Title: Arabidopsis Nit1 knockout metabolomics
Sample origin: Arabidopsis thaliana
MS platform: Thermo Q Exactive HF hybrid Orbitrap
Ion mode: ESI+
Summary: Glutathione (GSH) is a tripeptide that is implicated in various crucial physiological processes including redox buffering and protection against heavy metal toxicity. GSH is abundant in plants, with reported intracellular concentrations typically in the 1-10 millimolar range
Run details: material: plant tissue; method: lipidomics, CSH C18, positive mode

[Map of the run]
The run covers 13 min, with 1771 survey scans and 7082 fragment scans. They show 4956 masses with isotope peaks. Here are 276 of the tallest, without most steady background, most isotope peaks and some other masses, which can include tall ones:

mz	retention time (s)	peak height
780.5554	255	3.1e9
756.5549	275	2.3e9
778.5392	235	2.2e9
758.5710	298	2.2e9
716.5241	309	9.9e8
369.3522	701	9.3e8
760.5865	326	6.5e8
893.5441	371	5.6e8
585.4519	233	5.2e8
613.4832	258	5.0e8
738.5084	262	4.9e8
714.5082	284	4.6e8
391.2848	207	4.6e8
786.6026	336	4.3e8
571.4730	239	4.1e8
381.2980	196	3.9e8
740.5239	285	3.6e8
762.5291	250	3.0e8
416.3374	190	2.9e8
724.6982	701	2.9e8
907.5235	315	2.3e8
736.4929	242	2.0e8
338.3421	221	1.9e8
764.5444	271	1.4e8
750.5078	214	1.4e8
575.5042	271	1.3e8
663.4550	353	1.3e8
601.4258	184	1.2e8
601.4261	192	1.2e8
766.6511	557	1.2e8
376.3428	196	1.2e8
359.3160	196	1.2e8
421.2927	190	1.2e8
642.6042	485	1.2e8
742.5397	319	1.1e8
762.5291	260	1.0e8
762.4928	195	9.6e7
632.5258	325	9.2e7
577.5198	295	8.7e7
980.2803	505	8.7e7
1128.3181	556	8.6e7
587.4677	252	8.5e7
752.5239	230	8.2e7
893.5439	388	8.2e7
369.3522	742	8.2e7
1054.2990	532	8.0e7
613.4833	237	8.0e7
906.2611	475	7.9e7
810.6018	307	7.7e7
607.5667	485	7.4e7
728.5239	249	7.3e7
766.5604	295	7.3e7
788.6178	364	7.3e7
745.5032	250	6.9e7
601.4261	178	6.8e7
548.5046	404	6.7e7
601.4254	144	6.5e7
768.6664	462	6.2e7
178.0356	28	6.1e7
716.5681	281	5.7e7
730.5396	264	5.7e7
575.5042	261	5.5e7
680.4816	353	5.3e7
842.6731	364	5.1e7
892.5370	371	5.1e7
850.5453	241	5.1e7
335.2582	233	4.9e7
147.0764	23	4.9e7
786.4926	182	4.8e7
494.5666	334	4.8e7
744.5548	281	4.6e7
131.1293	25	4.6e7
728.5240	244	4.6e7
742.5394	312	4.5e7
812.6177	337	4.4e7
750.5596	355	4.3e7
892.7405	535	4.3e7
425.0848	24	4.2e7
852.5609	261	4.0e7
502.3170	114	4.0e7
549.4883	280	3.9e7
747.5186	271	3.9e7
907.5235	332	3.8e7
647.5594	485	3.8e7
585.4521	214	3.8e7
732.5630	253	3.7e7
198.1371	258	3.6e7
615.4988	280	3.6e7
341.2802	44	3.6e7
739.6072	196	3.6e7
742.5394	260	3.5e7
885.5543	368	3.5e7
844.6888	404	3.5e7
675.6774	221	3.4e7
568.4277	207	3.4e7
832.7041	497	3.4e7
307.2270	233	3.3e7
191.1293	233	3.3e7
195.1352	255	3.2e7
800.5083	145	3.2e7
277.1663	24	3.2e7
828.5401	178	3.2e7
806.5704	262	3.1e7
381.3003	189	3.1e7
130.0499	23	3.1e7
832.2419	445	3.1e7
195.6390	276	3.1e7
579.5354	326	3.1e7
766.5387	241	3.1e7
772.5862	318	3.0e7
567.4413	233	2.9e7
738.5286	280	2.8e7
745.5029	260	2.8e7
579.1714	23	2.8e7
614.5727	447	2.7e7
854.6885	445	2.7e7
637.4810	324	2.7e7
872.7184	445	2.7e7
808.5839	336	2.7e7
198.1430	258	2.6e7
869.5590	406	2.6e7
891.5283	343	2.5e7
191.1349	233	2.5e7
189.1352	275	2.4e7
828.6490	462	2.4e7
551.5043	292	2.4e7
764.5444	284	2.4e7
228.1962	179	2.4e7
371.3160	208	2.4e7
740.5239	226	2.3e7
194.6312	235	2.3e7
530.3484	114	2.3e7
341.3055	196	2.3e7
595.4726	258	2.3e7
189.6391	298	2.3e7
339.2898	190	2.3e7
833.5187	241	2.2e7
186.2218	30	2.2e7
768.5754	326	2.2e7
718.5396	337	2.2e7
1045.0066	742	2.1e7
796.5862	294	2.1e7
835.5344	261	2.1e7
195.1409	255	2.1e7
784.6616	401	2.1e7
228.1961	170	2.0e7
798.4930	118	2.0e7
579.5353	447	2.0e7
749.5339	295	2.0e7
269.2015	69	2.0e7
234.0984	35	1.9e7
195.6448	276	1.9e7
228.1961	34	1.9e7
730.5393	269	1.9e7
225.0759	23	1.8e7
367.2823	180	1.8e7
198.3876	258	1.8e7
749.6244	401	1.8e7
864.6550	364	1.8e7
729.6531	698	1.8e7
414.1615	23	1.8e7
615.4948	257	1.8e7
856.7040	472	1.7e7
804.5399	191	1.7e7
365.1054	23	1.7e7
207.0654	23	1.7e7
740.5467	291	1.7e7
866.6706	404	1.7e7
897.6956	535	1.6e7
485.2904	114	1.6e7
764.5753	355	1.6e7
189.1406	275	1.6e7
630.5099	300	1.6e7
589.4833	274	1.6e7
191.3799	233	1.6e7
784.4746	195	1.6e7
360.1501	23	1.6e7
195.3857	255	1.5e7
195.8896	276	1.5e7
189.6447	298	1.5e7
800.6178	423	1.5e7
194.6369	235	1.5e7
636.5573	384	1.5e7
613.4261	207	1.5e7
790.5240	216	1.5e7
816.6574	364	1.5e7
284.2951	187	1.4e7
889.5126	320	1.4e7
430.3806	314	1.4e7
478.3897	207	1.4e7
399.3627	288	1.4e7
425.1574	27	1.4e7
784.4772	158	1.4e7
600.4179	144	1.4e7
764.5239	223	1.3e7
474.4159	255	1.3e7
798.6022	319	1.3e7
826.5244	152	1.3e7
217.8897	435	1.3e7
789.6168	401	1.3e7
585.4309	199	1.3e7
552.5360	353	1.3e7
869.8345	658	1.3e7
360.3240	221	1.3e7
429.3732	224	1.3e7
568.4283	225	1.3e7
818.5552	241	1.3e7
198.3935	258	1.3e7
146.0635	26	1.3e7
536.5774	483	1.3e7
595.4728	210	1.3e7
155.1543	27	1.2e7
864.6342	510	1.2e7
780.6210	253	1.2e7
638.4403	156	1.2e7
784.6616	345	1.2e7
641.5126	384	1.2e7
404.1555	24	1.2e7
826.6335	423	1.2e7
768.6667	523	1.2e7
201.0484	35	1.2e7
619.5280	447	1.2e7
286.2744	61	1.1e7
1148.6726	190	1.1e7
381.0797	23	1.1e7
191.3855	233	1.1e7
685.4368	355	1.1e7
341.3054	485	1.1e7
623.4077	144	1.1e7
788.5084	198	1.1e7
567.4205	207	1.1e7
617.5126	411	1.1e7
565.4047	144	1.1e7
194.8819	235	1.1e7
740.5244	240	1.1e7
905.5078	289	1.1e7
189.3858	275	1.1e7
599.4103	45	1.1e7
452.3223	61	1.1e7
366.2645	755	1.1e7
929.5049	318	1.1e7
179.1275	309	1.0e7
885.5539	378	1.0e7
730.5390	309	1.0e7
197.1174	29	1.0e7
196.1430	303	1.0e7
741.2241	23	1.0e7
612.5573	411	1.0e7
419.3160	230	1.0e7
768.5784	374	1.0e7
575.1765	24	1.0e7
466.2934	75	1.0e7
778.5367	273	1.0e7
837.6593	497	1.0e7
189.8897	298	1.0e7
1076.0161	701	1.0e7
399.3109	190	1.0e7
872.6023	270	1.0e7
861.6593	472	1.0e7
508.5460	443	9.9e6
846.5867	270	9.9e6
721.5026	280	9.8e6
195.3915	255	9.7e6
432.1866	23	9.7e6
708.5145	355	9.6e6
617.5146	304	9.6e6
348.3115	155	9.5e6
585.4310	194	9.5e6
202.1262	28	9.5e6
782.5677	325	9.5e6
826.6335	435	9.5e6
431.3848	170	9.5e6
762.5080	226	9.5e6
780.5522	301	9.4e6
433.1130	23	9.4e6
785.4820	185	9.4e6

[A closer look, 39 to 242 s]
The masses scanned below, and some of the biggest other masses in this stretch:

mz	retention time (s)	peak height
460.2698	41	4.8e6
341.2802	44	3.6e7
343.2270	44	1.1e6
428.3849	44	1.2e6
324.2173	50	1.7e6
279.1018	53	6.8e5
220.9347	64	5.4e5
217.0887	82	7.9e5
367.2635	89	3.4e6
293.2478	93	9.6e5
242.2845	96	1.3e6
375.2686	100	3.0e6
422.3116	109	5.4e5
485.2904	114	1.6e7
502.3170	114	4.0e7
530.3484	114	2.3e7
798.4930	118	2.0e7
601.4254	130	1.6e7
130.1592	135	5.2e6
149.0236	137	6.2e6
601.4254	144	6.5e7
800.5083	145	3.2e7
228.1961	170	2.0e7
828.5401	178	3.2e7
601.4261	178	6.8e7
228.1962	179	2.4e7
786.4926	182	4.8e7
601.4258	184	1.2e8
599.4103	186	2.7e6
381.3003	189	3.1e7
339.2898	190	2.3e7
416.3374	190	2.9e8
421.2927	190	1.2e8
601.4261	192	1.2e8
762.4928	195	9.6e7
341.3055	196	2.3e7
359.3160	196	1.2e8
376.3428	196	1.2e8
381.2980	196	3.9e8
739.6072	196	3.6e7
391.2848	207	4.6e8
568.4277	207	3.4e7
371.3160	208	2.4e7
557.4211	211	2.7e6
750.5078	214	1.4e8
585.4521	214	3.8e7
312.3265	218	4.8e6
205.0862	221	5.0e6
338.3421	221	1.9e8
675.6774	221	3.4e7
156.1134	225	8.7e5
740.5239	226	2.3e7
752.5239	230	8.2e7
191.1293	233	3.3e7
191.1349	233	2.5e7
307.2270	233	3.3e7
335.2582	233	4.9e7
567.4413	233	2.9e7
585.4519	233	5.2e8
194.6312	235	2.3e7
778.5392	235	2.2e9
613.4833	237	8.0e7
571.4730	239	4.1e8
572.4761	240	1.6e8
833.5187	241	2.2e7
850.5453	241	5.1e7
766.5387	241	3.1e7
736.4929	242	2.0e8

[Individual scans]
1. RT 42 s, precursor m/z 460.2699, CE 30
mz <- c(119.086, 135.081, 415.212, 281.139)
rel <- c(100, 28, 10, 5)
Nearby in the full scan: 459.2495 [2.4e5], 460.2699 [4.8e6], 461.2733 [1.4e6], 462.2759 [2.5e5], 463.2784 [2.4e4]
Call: Best ion formula, uncertain: C26H38NO6+. This scan alone may not settle the call.
Peak formulas, by exact mass:
119.086: C9H11+
135.081: C9H11O+
281.139: C15H21O5+
415.212: C24H31O6+ loss of C2H7N

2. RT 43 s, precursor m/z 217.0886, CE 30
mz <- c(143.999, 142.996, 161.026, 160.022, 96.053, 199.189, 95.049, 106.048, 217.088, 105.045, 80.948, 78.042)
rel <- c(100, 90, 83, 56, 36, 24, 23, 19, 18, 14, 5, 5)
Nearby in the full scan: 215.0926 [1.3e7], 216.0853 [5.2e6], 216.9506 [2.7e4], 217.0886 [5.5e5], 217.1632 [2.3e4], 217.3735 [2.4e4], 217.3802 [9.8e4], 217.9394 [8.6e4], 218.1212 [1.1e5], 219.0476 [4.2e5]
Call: Probably not a sample metabolite as such: magnesium adduct ion, MgC4H16N3O4Na+.

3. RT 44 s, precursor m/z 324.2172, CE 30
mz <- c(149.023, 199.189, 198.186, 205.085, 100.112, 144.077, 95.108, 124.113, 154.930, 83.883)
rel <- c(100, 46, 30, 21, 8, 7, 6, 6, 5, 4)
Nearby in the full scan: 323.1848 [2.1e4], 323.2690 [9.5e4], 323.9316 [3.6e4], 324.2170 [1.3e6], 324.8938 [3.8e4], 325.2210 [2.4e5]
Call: Best ion formula, uncertain: C18H30NO4+.
Peak formulas, by exact mass:
149.023: C8H5O3+
198.186: C12H24NO+

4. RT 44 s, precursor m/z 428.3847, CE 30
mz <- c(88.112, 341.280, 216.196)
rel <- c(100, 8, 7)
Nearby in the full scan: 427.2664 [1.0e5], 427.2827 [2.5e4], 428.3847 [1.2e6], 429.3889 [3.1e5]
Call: Formula candidates: C24H50N3O3+, score 0.63. The first would be C24H49N3O3 as [M+H]+. Under C24H50N3O3+: assigned ions: 341.280 C19H37N2O3+, 216.196 C12H26NO2+, 88.112 C5H14N+. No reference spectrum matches.

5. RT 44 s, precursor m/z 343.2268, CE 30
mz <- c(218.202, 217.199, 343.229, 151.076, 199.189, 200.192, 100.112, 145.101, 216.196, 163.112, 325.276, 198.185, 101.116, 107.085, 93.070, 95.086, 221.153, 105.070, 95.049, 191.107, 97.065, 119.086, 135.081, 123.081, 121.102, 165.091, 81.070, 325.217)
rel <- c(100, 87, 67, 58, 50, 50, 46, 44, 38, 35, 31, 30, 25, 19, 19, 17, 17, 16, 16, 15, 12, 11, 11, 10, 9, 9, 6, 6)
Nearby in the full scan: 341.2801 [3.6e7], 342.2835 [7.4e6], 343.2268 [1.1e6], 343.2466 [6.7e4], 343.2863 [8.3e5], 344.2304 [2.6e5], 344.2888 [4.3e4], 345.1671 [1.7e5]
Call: Best ion formula, uncertain: C22H31O3+.
Peak formulas, by exact mass:
81.070: C6H9+
93.070: C7H9+
95.049: C6H7O+
95.086: C7H11+
97.065: C6H9O+
105.070: C8H9+
107.085: C8H11+
119.086: C9H11+
121.102: C9H13+
123.081: C8H11O+
135.081: C9H11O+
145.101: C11H13+
151.076: C9H11O2+
163.112: C11H15O+
165.091: C10H13O2+
191.107: C12H15O2+
218.202: C16H26+•
221.153: C14H21O2+
325.217: C22H29O2+ loss of H2O
343.229: C22H31O3+ (precursor)

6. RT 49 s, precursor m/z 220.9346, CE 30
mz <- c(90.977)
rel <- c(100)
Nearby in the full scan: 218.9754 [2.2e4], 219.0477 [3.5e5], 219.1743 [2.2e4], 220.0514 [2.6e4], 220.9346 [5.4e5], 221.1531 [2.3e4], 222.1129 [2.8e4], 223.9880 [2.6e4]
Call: Likely inorganic or metal-containing ion.

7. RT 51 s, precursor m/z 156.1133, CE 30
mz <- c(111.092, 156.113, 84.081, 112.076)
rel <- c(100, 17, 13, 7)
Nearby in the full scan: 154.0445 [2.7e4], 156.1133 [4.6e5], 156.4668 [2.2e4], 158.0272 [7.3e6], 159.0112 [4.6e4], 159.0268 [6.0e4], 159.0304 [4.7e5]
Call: Likely formula C7H13N3O ([M+H]+, ion C7H14N3O+). Class: Carboxylic acids and derivatives.
Peak formulas, by exact mass:
84.081: C5H10N+ loss of C2H4N2O
111.092: C6H11N2+ loss of CH3NO
112.076: C6H10NO+ loss of CH4N2
156.113: C7H14N3O+ (precursor)

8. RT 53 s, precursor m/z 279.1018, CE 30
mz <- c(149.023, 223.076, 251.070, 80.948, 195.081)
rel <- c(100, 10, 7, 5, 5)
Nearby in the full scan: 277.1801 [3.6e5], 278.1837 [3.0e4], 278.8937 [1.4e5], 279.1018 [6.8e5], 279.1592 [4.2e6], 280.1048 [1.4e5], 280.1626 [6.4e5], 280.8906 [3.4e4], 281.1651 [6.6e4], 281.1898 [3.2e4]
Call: Best ion formula, uncertain: C18H15O3+. The spectrum may be mixed.
Peak formulas, by exact mass:
149.023: C8H5O3+
195.081: C14H11O+ loss of C4H4O2
223.076: C15H11O2+ loss of C3H4O
251.070: C16H11O3+ loss of C2H4

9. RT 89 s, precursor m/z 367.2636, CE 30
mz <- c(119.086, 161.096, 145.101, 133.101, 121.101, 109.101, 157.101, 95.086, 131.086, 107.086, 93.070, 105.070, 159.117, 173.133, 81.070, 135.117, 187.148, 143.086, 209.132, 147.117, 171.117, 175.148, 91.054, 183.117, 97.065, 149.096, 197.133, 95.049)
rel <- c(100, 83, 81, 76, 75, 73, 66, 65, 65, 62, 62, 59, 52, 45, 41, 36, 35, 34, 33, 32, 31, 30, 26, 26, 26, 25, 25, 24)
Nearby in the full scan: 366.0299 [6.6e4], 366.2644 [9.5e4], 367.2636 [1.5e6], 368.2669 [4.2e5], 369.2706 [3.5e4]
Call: Composition C25H35O2+; not identified further. Class: Prenol lipids.
Possible structures (probability):
CC(C=O)=CC=CC=C(C)C=CC=C(C)C=CC1C(C)=CC(O)CC1(C)C as [M+H]+, p=0.19
CC(C=O)=CC=CC=C(C)C=CC=C(C)C=CC1(O)C(C)(C)CCCC1(C)O as [M+H-H2O]+, p=0.08
something else, p=0.73
Peak formulas, by exact mass:
81.070: C6H9+
91.054: C7H7+
93.070: C7H9+
95.049: C6H7O+
95.086: C7H11+
97.065: C6H9O+
105.070: C8H9+
107.086: C8H11+
109.101: C8H13+
119.086: C9H11+
121.101: C9H13+
131.086: C10H11+
133.101: C10H13+
135.117: C10H15+
143.086: C11H11+
145.101: C11H13+
147.117: C11H15+
149.096: C10H13O+
157.101: C12H13+
159.117: C12H15+
161.096: C11H13O+
171.117: C13H15+
173.133: C13H17+
175.148: C13H19+
183.117: C14H15+
187.148: C14H19+
197.133: C15H17+
209.132: C16H17+

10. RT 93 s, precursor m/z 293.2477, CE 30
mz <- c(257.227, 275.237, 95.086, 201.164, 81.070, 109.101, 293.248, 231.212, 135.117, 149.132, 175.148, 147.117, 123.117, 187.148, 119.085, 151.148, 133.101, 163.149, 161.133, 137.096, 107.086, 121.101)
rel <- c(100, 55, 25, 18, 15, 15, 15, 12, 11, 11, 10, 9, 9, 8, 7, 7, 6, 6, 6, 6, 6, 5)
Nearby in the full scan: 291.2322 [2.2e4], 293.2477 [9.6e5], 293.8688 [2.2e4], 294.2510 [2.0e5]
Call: Likely formula C19H32O2 ([M+H]+, ion C19H33O2+).
Peak formulas, by exact mass:
81.070: C6H9+
95.086: C7H11+
107.086: C8H11+
109.101: C8H13+
119.085: C9H11+
121.101: C9H13+
123.117: C9H15+
133.101: C10H13+
135.117: C10H15+
137.096: C9H13O+
147.117: C11H15+
149.132: C11H17+
151.148: C11H19+
161.133: C12H17+
163.149: C12H19+
175.148: C13H19+
231.212: C17H27+ loss of C2H6O2
257.227: C19H29+ loss of 2 H2O
275.237: C19H31O+ loss of H2O
293.248: C19H33O2+ (precursor)

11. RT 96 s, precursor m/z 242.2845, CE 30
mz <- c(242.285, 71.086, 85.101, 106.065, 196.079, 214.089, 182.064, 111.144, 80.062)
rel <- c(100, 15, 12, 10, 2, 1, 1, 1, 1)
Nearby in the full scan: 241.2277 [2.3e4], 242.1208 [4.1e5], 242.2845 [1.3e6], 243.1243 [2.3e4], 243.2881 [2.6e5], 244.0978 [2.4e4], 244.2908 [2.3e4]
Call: Composition C16H36N+; not identified further. Class: Organonitrogen compounds.
Peak formulas, by exact mass:
71.086: C5H11+
85.101: C6H13+
242.285: C16H36N+ (precursor)

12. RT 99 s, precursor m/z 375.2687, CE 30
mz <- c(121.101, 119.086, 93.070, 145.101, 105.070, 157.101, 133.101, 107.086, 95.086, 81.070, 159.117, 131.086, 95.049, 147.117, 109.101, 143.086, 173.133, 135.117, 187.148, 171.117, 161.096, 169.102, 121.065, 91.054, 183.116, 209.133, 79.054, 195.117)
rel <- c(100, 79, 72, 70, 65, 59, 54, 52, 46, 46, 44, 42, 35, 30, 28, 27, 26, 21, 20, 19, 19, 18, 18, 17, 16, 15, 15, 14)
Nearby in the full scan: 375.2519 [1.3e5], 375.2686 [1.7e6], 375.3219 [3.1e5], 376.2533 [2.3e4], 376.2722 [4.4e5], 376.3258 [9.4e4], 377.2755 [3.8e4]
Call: Best ion formula, uncertain: C27H35O+.
Peak formulas, by exact mass:
79.054: C6H7+
81.070: C6H9+
91.054: C7H7+
93.070: C7H9+
95.049: C6H7O+
95.086: C7H11+
105.070: C8H9+
107.086: C8H11+
109.101: C8H13+
119.086: C9H11+
121.065: C8H9O+
121.101: C9H13+
131.086: C10H11+
133.101: C10H13+
135.117: C10H15+
143.086: C11H11+
145.101: C11H13+
147.117: C11H15+
157.101: C12H13+
159.117: C12H15+
161.096: C11H13O+
169.102: C13H13+
171.117: C13H15+
173.133: C13H17+
183.116: C14H15+
187.148: C14H19+
195.117: C15H15+
209.133: C16H17+

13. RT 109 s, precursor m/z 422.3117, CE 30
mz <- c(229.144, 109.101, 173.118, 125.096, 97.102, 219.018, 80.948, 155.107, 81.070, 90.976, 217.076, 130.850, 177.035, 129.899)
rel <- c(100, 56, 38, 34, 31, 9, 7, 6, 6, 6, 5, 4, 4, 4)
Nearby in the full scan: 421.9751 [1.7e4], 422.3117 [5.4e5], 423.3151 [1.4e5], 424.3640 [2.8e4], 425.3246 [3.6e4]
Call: Best ion formula, uncertain: C21H44NO7+. Another ion of the same compound would help confirm this.
Peak formulas, by exact mass:
81.070: C6H9+
97.102: C7H13+
109.101: C8H13+
125.096: C8H13O+
155.107: C9H15O2+
173.118: C9H17O3+
229.144: C12H21O4+

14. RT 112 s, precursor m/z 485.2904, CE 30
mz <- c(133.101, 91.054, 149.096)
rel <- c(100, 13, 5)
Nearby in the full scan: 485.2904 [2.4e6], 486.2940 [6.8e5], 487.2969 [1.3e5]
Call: Level 3: C29H40O6 | [M+H]+ | CCCc1ccc(C2OC(C(O)CO)C3OC(c4ccc(CCC)cc4)OC(CCC)C3O2)cc1 or isomer. Class: Benzenoids > Benzene and substituted derivatives.
Peak formulas, by exact mass:
91.054: C7H7+
133.101: C10H13+
149.096: C10H13O+

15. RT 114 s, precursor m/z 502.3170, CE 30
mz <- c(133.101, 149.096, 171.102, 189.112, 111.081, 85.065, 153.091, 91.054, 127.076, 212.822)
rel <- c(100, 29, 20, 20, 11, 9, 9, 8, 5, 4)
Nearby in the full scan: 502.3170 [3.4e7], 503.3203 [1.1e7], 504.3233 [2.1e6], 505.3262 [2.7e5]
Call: Comes out with scan 14, and the two masses fit one molecule, C29H40O6, as [M+H]+ there and [M+NH4]+ here. Level 3: C29H40O6 | [M+NH4]+ | CCCc1ccc(C2OC(C(O)CO)C3OC(c4ccc(CCC)cc4)OC(CCC)C3O2)cc1 or isomer.
Peak formulas, by exact mass:
85.065: C5H9O+
91.054: C7H7+
133.101: C10H13+
149.096: C10H13O+
153.091: C9H13O2+
171.102: C9H15O3+
189.112: C9H17O4+

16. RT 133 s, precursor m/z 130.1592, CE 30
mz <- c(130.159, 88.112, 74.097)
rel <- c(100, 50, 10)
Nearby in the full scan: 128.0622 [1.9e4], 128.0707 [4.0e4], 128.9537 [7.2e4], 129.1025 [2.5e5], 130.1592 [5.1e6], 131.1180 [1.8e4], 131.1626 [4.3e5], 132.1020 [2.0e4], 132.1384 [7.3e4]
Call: Composition C8H20N+; not identified further. Class: Organonitrogen compounds.
Peak formulas, by exact mass:
74.097: C4H12N+ loss of C4H8
88.112: C5H14N+ loss of C3H6
130.159: C8H20N+ (precursor)

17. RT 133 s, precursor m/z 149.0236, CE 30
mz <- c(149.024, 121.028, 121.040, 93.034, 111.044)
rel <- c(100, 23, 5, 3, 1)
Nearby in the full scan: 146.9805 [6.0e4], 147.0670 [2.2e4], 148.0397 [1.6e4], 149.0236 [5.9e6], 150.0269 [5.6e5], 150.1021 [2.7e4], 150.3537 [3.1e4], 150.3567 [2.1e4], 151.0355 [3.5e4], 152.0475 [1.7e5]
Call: Composition C8H5O3+; not identified further.
Peak formulas, by exact mass:
93.034: C6H5O+ loss of C2O2
121.028: C7H5O2+ loss of CO
149.024: C8H5O3+ (precursor)

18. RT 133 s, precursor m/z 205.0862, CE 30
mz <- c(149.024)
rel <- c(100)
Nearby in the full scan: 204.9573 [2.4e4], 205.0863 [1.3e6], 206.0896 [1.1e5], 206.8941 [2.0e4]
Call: Composition C12H13O3+; not identified further. May be an in-source fragment.
Peak formulas, by exact mass:
149.024: C8H5O3+ loss of C4H8

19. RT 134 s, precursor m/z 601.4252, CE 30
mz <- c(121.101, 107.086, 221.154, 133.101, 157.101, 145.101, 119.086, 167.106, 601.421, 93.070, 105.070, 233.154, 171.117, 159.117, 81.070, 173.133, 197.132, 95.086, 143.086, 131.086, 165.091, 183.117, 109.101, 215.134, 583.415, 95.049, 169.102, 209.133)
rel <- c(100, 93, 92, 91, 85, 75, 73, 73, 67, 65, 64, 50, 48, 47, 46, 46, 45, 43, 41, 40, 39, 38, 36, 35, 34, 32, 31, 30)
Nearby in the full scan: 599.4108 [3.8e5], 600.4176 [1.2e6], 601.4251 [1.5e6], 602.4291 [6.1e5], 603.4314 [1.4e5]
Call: Formula C40H56O4, ion [M+H]+. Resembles Nostoxanthin (C(C)(C=CC=C(C)C=CC1=C(C)CC(O)C(O)C1(C)C)=CC=CC=C(C)C=CC=C(C)C=CC1=C(C)CC(O)C(O)C1(C)C) but not peak for peak; possibly an isomer. (Lipids and lipid-like molecules > Prenol lipids).
Peak formulas, by exact mass:
93.070: C7H9+
95.086: C7H11+
105.070: C8H9+
107.086: C8H11+
109.101: C8H13+
119.086: C9H11+
121.101: C9H13+
131.086: C10H11+
133.101: C10H13+
143.086: C11H11+
145.101: C11H13+
157.101: C12H13+
159.117: C12H15+
169.102: C13H13+
171.117: C13H15+
173.133: C13H17+
183.117: C14H15+
197.132: C15H17+
209.133: C16H17+
601.421: C40H57O4+ (precursor)

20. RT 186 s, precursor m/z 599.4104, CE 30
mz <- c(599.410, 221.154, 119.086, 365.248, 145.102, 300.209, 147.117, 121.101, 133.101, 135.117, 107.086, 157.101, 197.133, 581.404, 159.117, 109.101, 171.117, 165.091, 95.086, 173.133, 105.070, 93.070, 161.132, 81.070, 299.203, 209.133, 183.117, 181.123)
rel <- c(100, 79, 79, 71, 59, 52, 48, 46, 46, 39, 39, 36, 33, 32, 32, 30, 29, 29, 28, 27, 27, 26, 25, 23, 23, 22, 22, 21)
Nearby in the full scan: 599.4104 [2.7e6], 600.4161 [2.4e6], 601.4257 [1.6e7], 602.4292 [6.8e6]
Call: Level 3: related to the [M+H]+ ion of Antheraxanthin, CC(C=CC=C(C)C=CC1=C(C)CC(O)CC1(C)C)=CC=CC=C(C)C=CC=C(C)C=CC12OC1(C)CC(O)CC2(C)C, with +O -H2 (+13.9793 Da). Formula C40H54O4, [M+H]+. Treat the relationship as a lead only.
Peak formulas, by exact mass:
93.070: C7H9+
95.086: C7H11+
105.070: C8H9+
107.086: C8H11+
109.101: C8H13+
119.086: C9H11+
121.101: C9H13+
133.101: C10H13+
135.117: C10H15+
145.102: C11H13+
147.117: C11H15+
157.101: C12H13+
159.117: C12H15+
161.132: C12H17+
165.091: C10H13O2+
171.117: C13H15+
173.133: C13H17+
183.117: C14H15+
197.133: C15H17+
209.133: C16H17+
221.154: C14H21O2+
599.410: C40H55O4+ (precursor)

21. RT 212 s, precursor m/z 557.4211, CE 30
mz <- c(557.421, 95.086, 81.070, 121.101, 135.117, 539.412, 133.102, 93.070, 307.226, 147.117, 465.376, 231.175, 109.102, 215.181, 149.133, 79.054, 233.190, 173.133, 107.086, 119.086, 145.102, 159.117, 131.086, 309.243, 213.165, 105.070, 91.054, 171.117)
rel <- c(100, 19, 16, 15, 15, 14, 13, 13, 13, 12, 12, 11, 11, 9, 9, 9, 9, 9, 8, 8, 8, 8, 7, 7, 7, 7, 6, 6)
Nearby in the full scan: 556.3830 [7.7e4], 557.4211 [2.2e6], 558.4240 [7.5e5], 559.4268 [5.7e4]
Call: Composition C35H57O5+; not identified further.
Peak formulas, by exact mass:
79.054: C6H7+
81.070: C6H9+
91.054: C7H7+
93.070: C7H9+
95.086: C7H11+
105.070: C8H9+
107.086: C8H11+
109.102: C8H13+
119.086: C9H11+
121.101: C9H13+
131.086: C10H11+
133.102: C10H13+
135.117: C10H15+
145.102: C11H13+
147.117: C11H15+
149.133: C11H17+
159.117: C12H15+
171.117: C13H15+
173.133: C13H17+
213.165: C16H21+
215.181: C16H23+
231.175: C16H23O+
233.190: C16H25O+
309.243: C19H33O3+
539.412: C35H55O4+ loss of H2O
557.421: C35H57O5+ (precursor)

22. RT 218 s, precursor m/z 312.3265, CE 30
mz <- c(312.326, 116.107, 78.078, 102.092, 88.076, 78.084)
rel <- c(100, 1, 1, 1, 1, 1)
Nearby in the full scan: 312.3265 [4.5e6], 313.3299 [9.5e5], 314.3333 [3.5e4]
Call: Likely formula C20H41NO ([M+H]+, ion C20H42NO+).
Peak formulas, by exact mass:
88.076: C4H10NO+
102.092: C5H12NO+
116.107: C6H14NO+
312.326: C20H42NO+ (precursor)

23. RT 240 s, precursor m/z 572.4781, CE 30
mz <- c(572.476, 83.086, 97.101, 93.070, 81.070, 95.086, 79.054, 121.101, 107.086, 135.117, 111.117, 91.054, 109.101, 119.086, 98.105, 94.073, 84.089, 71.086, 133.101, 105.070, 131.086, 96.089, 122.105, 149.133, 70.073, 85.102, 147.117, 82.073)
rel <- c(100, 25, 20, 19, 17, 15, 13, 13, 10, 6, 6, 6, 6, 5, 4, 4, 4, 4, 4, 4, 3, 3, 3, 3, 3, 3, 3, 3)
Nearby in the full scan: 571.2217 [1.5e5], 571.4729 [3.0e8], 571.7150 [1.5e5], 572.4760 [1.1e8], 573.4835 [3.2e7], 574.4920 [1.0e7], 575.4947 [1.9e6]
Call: Best ion formula, uncertain: C37H63O4+.

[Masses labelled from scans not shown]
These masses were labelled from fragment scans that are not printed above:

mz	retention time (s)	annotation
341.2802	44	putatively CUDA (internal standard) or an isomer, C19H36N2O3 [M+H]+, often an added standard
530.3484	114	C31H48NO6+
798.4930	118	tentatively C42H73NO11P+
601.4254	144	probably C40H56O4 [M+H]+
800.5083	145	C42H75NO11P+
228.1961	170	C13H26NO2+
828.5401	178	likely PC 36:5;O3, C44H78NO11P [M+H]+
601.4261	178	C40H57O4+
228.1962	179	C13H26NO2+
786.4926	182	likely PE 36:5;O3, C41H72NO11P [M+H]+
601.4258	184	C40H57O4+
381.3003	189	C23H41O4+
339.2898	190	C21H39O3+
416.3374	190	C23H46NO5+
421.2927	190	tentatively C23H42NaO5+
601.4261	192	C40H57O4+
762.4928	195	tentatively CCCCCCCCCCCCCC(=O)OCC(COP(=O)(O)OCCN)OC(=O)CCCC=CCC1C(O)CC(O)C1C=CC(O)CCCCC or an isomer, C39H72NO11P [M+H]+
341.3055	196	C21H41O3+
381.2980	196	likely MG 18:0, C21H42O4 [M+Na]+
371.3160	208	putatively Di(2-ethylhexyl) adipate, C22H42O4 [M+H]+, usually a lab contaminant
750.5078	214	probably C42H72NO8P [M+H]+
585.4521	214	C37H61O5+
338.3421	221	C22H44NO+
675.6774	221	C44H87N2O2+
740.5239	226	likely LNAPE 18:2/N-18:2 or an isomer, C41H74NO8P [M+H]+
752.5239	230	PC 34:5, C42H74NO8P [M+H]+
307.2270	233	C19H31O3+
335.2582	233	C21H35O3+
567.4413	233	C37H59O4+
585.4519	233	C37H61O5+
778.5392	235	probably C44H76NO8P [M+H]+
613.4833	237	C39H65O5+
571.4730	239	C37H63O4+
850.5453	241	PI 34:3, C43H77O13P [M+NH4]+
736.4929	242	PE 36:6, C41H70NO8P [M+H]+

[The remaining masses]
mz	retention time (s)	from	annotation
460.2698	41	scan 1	tentatively C26H38NO6+
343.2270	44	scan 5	tentatively C22H31O3+
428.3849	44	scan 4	unknown
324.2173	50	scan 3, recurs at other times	tentatively C18H30NO4+ (perhaps background, or a peak's tail)
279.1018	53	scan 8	tentatively C18H15O3+ (the spectrum may be mixed)
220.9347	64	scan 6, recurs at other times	probably an inorganic or metal-containing ion (perhaps background, or a peak's tail)
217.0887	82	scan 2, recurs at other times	probably a magnesium adduct ion (perhaps background, or a peak's tail)
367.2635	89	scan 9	C25H35O2+
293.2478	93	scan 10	probably C19H32O2 [M+H]+
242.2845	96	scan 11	C16H36N+
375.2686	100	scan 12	tentatively C27H35O+
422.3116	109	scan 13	tentatively C21H44NO7+
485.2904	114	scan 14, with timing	probably [M+H]+ of the molecule that gives 502.3170 (C29H40O6)
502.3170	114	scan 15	tentatively CCCc1ccc(C2OC(C(O)CO)C3OC(c4ccc(CCC)cc4)OC(CCC)C3O2)cc1 or an isomer, C29H40O6 [M+NH4]+
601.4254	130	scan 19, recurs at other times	tentatively Nostoxanthin or an isomer, C40H56O4 [M+H]+ (perhaps background, or a peak's tail)
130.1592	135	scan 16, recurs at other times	C8H20N+ (perhaps background, or a peak's tail)
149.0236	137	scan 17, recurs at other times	C8H5O3+ (perhaps background, or a peak's tail)
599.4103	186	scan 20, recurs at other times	probably C40H54O4 [M+H]+ (perhaps background, or a peak's tail)
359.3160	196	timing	probably [M+H]+ of the molecule that gives 381.2980 (likely MG 18:0)
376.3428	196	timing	probably [M+NH4]+ of the molecule that gives 381.2980 (likely MG 18:0)
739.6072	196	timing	probably [2M+Na]+ of the molecule that gives 381.2980 (likely MG 18:0)
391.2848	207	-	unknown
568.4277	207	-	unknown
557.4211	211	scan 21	C35H57O5+
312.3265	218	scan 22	probably C20H41NO [M+H]+
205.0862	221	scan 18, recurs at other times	C12H13O3+ (perhaps background, or a peak's tail)
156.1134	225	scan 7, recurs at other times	probably C7H13N3O [M+H]+ (perhaps background, or a peak's tail)
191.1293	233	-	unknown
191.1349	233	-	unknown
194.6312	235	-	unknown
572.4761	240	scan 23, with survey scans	probably an isotope peak of 571.4730
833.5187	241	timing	probably [M+H]+ of the molecule that gives 850.5453 (PI 34:3)
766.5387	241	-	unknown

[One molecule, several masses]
- At 114 s, 2 masses probably come from one molecule, tentatively CCCc1ccc(C2OC(C(O)CO)C3OC(c4ccc(CCC)cc4)OC(CCC)C3O2)cc1 or an isomer (C29H40O6): 502.3170 [M+NH4]+ and 485.2904 [M+H]+.
- At 196 s, 4 masses probably come from one molecule, likely MG 18:0 (C21H42O4): 381.2980 [M+Na]+, 359.3160 [M+H]+, 376.3428 [M+NH4]+ and 739.6072 [2M+Na]+.
- At 241 s, 2 masses probably come from one molecule, PI 34:3 (C43H77O13P): 850.5453 [M+NH4]+ and 833.5187 [M+H]+.